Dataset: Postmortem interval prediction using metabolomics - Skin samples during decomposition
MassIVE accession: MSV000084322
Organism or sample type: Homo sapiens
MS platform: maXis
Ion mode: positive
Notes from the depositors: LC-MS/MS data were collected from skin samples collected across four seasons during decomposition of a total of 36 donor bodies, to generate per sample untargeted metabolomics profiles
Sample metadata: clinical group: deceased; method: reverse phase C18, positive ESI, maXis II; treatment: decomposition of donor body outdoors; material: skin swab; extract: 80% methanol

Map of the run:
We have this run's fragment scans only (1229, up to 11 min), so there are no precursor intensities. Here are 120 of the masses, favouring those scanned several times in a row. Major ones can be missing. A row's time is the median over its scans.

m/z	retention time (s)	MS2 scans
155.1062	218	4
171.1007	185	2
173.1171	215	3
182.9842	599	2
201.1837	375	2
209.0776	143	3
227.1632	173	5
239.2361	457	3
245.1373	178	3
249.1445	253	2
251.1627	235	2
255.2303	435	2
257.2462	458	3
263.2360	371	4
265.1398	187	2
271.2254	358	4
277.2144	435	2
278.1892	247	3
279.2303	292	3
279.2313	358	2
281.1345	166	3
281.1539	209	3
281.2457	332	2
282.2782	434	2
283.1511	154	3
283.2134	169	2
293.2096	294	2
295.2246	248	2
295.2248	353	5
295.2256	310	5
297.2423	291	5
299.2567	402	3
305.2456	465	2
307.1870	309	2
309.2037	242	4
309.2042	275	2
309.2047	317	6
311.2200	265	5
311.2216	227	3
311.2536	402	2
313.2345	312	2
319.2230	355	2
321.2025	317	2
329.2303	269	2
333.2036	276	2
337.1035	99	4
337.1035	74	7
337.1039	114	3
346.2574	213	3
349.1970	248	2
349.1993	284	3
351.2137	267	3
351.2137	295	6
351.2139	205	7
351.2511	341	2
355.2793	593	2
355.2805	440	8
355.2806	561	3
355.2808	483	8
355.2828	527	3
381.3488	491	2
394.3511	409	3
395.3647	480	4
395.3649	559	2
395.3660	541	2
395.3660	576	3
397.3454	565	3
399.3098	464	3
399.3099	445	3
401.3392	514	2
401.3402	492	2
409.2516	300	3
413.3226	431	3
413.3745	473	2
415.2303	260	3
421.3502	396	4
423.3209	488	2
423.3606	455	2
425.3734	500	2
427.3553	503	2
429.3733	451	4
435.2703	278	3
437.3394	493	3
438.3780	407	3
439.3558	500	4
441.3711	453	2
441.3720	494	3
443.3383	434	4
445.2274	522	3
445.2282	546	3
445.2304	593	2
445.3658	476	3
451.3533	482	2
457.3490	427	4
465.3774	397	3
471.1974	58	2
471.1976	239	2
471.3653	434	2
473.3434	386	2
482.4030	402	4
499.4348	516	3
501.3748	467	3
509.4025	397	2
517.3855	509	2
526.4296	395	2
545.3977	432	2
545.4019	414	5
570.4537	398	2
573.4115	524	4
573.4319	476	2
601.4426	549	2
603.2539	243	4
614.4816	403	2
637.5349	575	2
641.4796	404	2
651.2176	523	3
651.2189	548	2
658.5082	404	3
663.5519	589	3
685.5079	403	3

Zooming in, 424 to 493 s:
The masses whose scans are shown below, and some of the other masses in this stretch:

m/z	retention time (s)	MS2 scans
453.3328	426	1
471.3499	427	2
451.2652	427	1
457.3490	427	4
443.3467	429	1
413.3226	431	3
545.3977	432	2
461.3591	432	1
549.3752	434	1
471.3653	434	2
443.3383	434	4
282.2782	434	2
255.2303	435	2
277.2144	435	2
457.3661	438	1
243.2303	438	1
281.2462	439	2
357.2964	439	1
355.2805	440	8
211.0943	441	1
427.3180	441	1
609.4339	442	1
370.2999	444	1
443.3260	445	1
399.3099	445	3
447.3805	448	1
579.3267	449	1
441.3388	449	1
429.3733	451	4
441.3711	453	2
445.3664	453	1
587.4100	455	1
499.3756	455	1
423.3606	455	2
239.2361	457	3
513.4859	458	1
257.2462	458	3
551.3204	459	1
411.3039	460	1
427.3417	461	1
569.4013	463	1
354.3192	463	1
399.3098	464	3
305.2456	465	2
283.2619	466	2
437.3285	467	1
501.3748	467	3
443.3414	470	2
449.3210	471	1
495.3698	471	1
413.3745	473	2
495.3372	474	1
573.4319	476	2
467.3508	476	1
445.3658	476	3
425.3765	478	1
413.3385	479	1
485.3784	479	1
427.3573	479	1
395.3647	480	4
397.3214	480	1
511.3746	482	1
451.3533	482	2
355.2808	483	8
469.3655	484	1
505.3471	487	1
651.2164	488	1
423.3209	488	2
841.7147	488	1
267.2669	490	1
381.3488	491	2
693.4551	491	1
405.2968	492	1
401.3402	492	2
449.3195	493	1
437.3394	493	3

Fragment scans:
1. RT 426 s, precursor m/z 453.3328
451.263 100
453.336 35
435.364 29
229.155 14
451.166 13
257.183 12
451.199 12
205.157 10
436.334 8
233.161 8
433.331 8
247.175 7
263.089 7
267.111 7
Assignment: Tentative composition C30H45O3+. Another ion of the same compound would help confirm this. Some main peaks are unassigned, so the spectrum may be mixed.

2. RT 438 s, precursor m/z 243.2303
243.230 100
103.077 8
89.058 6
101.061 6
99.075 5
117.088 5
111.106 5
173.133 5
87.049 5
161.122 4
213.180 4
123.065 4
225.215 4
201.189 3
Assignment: C15H31O2+; most likely C15H30O2 as [M+H]+. No structure assigned.

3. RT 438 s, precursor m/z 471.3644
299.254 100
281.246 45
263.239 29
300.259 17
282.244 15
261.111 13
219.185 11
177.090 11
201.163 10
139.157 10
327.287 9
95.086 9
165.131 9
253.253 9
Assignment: Tentative composition C27H51O6+. A better scan would help confirm this.

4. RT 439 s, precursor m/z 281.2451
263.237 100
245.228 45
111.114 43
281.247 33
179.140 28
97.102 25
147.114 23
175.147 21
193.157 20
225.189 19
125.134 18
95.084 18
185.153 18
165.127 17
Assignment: Ion formula C18H33O2+; adduct and structure open. A better scan would help confirm this.
Peak assignments:
- m/z 97.102 C7H13+
- m/z 125.134 C9H17+
- m/z 165.127 C11H17O+
- m/z 185.153 C11H21O2+ loss of C7H12
- m/z 245.228 C18H29+ loss of 2 H2O
- m/z 263.237 C18H31O+ loss of H2O
- m/z 281.247 C18H33O2+ (precursor)

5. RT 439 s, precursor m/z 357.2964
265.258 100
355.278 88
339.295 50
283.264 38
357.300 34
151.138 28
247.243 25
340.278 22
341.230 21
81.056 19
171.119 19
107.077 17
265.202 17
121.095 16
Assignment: Tentative composition C21H41O4+. Some main peaks are unassigned, so the spectrum may be mixed.

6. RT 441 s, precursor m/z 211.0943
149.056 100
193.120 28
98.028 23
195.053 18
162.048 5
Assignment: Ion formula C11H15O4+; adduct and structure open. A better scan would help confirm this. Some main peaks are unassigned, so the spectrum may be mixed.

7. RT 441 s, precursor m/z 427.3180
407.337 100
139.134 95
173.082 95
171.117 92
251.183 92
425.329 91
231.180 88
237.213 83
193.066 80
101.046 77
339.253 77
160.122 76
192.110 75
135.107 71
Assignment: Tentative composition C28H43O3+. A better scan would help confirm this. Some main peaks are unassigned, so the spectrum may be mixed.

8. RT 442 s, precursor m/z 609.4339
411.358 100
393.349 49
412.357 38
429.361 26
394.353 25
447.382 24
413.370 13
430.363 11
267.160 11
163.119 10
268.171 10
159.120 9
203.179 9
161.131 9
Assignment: Tentative composition C35H61O8+. A better scan would help confirm this.
Peak assignments:
- m/z 161.131 C12H17+
- m/z 203.179 C15H23+
- m/z 267.160 C15H23O4+
- m/z 411.358 C29H47O+
- m/z 429.361 C25H49O5+
- m/z 447.382 C29H51O3+

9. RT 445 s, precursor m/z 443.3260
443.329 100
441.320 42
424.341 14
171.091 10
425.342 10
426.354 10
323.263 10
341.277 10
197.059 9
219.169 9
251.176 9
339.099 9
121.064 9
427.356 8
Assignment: No formula scored well. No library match.

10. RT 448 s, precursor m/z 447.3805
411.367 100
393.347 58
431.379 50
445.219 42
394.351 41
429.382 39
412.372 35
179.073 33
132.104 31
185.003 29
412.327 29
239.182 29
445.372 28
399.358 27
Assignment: Tentative composition C29H51O3+. A better scan would help confirm this. Some main peaks are unassigned, so the spectrum may be mixed.

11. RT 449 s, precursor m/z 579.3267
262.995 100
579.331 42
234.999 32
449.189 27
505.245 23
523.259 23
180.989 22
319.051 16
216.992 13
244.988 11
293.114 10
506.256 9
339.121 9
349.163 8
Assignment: C28H52O10P+; most likely C28H51O10P as [M+H]+. No structure assigned. A better scan would help confirm this.
Possible structures for C28H51O10P [M+H]+ (probability):
- CCCCOC(=O)CC(C(=O)OCCCC)P(=O)(OCCCC)C(CC(=O)OCCCC)C(=O)OCCCC (in silico) (0.13)
- something else (0.87)
Peak assignments:
- m/z 180.989 C4H6O6P+
- m/z 234.999 C7H8O7P+
- m/z 339.121 C13H24O8P+
- m/z 349.163 C12H30O9P+
- m/z 579.331 C28H52O10P+ (precursor)

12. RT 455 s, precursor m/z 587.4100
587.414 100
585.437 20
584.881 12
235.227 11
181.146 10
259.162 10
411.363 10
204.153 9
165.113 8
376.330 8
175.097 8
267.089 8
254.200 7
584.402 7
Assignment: Tentative composition C30H60NaO9+. Another ion of the same compound would help confirm this.

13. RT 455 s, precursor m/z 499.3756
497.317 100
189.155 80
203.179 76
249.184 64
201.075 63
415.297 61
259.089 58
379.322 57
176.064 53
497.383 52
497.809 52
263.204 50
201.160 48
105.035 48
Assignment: Tentative composition C32H51O4+. A better scan would help confirm this. Some main peaks are unassigned, so the spectrum may be mixed.

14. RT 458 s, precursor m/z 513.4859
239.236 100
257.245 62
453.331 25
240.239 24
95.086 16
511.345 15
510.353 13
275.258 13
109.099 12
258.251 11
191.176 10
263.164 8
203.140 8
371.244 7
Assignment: Ion formula C32H65O4+; adduct and structure open. A better scan would help confirm this.
Peak assignments:
- m/z 95.086 C7H11+
- m/z 239.236 C16H31O+
- m/z 257.245 C16H33O2+
- m/z 275.258 C16H35O3+

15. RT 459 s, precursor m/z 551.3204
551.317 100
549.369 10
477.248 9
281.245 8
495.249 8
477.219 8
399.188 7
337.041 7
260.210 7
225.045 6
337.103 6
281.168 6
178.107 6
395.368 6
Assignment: Tentative composition C28H48NaO9+. Another ion of the same compound would help confirm this.

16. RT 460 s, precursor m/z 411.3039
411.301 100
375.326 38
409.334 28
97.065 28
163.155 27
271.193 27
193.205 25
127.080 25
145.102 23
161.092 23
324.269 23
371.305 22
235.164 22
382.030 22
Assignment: Neutral losses: HCl to 375.326. Fragments with one fitting formula: 163.155 C6H19N4O+. No formula scored well. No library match.

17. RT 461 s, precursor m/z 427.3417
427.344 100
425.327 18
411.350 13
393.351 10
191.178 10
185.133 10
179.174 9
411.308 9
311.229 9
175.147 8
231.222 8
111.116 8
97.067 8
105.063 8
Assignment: Fragments with one fitting formula: 111.116 C8H15+. No formula scored well. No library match.

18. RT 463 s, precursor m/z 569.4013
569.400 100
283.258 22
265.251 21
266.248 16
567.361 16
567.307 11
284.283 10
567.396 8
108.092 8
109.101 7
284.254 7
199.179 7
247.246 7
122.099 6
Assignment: Ion formula C30H58NaO8+; adduct and structure open. Another ion of the same compound would help confirm this.

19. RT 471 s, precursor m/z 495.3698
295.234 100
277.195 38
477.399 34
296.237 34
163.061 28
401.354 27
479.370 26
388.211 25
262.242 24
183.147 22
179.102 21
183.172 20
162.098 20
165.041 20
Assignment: Tentative composition C27H52NaO6+. Another ion of the same compound would help confirm this. Some main peaks are unassigned, so the spectrum may be mixed.

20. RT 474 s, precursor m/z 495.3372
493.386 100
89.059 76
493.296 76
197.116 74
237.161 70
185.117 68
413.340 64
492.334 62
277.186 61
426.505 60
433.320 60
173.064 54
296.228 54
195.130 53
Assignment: Fragments with one fitting formula: 89.059 C4H9O2+. No formula scored well. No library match.

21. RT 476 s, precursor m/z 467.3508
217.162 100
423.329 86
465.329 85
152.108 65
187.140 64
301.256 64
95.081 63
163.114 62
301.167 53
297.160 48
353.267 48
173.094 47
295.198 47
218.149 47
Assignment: Ion formula C31H47O3+; adduct and structure open. May be an in-source fragment. Some main peaks are unassigned, so the spectrum may be mixed.

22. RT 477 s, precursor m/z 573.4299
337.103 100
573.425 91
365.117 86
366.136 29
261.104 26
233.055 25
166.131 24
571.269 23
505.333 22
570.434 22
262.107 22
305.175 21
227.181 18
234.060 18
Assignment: No formula scored well. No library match.

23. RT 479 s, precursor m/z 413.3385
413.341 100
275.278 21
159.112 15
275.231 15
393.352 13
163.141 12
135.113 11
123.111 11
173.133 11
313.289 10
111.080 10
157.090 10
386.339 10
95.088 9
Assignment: Tentative composition C28H45O2+.

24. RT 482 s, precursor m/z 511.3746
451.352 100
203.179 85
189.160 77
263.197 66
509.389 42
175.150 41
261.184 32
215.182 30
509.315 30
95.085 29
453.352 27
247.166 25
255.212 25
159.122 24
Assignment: Tentative composition C33H51O4+. Some main peaks are unassigned, so the spectrum may be mixed.

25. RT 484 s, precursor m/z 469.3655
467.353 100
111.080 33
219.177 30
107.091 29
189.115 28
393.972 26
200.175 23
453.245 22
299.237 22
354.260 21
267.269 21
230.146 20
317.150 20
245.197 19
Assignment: Tentative composition C31H49O3+. A better scan would help confirm this. Some main peaks are unassigned, so the spectrum may be mixed.

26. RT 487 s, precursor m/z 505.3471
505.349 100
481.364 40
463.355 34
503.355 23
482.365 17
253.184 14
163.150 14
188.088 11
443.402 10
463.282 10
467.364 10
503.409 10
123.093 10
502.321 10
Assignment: Fragments with one fitting formula: 163.150 C12H19+, 123.093 C7H11N2+. No formula scored well. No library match.

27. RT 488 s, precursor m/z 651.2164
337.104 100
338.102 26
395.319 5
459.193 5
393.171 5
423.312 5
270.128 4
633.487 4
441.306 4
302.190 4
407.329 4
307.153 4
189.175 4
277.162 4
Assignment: Tentative composition C36H36NaO10+. A better scan would help confirm this.

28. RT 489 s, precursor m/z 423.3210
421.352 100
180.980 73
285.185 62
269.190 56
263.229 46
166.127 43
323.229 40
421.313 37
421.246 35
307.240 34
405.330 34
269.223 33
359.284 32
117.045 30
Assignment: Tentative composition C27H44NaO2+. Another ion of the same compound would help confirm this. Some main peaks are unassigned, so the spectrum may be mixed.

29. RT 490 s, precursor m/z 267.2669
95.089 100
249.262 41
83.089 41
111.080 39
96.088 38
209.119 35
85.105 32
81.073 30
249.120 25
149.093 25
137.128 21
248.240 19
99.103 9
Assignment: Tentative composition C18H35O+.

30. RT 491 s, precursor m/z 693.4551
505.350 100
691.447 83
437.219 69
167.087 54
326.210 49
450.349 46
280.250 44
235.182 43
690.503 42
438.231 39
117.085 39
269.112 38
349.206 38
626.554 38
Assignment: Ion formula C37H66NaO10+; adduct and structure open. Another ion of the same compound would help confirm this.

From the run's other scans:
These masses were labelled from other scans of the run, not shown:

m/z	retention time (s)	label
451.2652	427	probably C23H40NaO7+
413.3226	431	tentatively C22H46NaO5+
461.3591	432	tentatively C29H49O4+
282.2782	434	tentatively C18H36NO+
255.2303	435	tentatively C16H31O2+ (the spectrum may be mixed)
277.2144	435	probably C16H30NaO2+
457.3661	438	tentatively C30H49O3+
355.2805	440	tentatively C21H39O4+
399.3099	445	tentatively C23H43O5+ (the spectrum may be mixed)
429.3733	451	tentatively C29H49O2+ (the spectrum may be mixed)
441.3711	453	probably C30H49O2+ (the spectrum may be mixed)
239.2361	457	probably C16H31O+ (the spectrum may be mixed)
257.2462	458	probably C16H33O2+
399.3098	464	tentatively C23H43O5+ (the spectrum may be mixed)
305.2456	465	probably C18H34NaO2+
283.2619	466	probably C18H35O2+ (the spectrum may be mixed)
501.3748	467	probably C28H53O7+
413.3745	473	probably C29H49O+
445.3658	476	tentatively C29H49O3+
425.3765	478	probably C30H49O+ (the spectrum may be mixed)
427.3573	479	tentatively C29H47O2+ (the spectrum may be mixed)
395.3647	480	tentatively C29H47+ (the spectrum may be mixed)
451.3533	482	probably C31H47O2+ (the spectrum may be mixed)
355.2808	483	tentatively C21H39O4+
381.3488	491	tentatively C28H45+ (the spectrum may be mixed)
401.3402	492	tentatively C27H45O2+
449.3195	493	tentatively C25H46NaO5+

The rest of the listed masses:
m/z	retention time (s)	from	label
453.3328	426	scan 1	tentatively C30H45O3+ (the spectrum may be mixed)
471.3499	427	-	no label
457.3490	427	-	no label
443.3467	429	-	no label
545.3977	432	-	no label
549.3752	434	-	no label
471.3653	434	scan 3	tentatively C27H51O6+
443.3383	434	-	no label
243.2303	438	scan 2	probably C15H30O2 [M+H]+
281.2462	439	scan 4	probably C18H33O2+
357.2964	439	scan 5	tentatively C21H41O4+ (the spectrum may be mixed)
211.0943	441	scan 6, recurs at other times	probably C11H15O4+ (the spectrum may be mixed) (perhaps background, or a peak's tail)
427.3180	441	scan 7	tentatively C28H43O3+ (the spectrum may be mixed)
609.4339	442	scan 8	tentatively C35H61O8+
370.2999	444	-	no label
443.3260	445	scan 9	no label
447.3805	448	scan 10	tentatively C29H51O3+ (the spectrum may be mixed)
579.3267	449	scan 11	probably C28H51O10P [M+H]+
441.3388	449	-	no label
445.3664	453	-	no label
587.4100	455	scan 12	tentatively C30H60NaO9+
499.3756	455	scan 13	tentatively C32H51O4+ (the spectrum may be mixed)
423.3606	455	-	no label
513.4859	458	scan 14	probably C32H65O4+
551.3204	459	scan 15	tentatively C28H48NaO9+
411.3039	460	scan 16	no label
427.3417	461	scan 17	no label
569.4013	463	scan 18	probably C30H58NaO8+
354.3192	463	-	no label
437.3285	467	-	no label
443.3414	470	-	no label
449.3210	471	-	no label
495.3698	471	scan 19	tentatively C27H52NaO6+ (the spectrum may be mixed)
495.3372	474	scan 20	no label
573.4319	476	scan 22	no label
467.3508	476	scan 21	probably C31H47O3+ (the spectrum may be mixed)
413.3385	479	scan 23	tentatively C28H45O2+
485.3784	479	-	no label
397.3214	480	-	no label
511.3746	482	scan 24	tentatively C33H51O4+ (the spectrum may be mixed)
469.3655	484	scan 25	tentatively C31H49O3+ (the spectrum may be mixed)
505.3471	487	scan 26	no label
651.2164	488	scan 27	tentatively C36H36NaO10+
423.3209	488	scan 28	tentatively C27H44NaO2+ (the spectrum may be mixed)
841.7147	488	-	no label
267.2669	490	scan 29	tentatively C18H35O+
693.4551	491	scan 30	probably C37H66NaO10+
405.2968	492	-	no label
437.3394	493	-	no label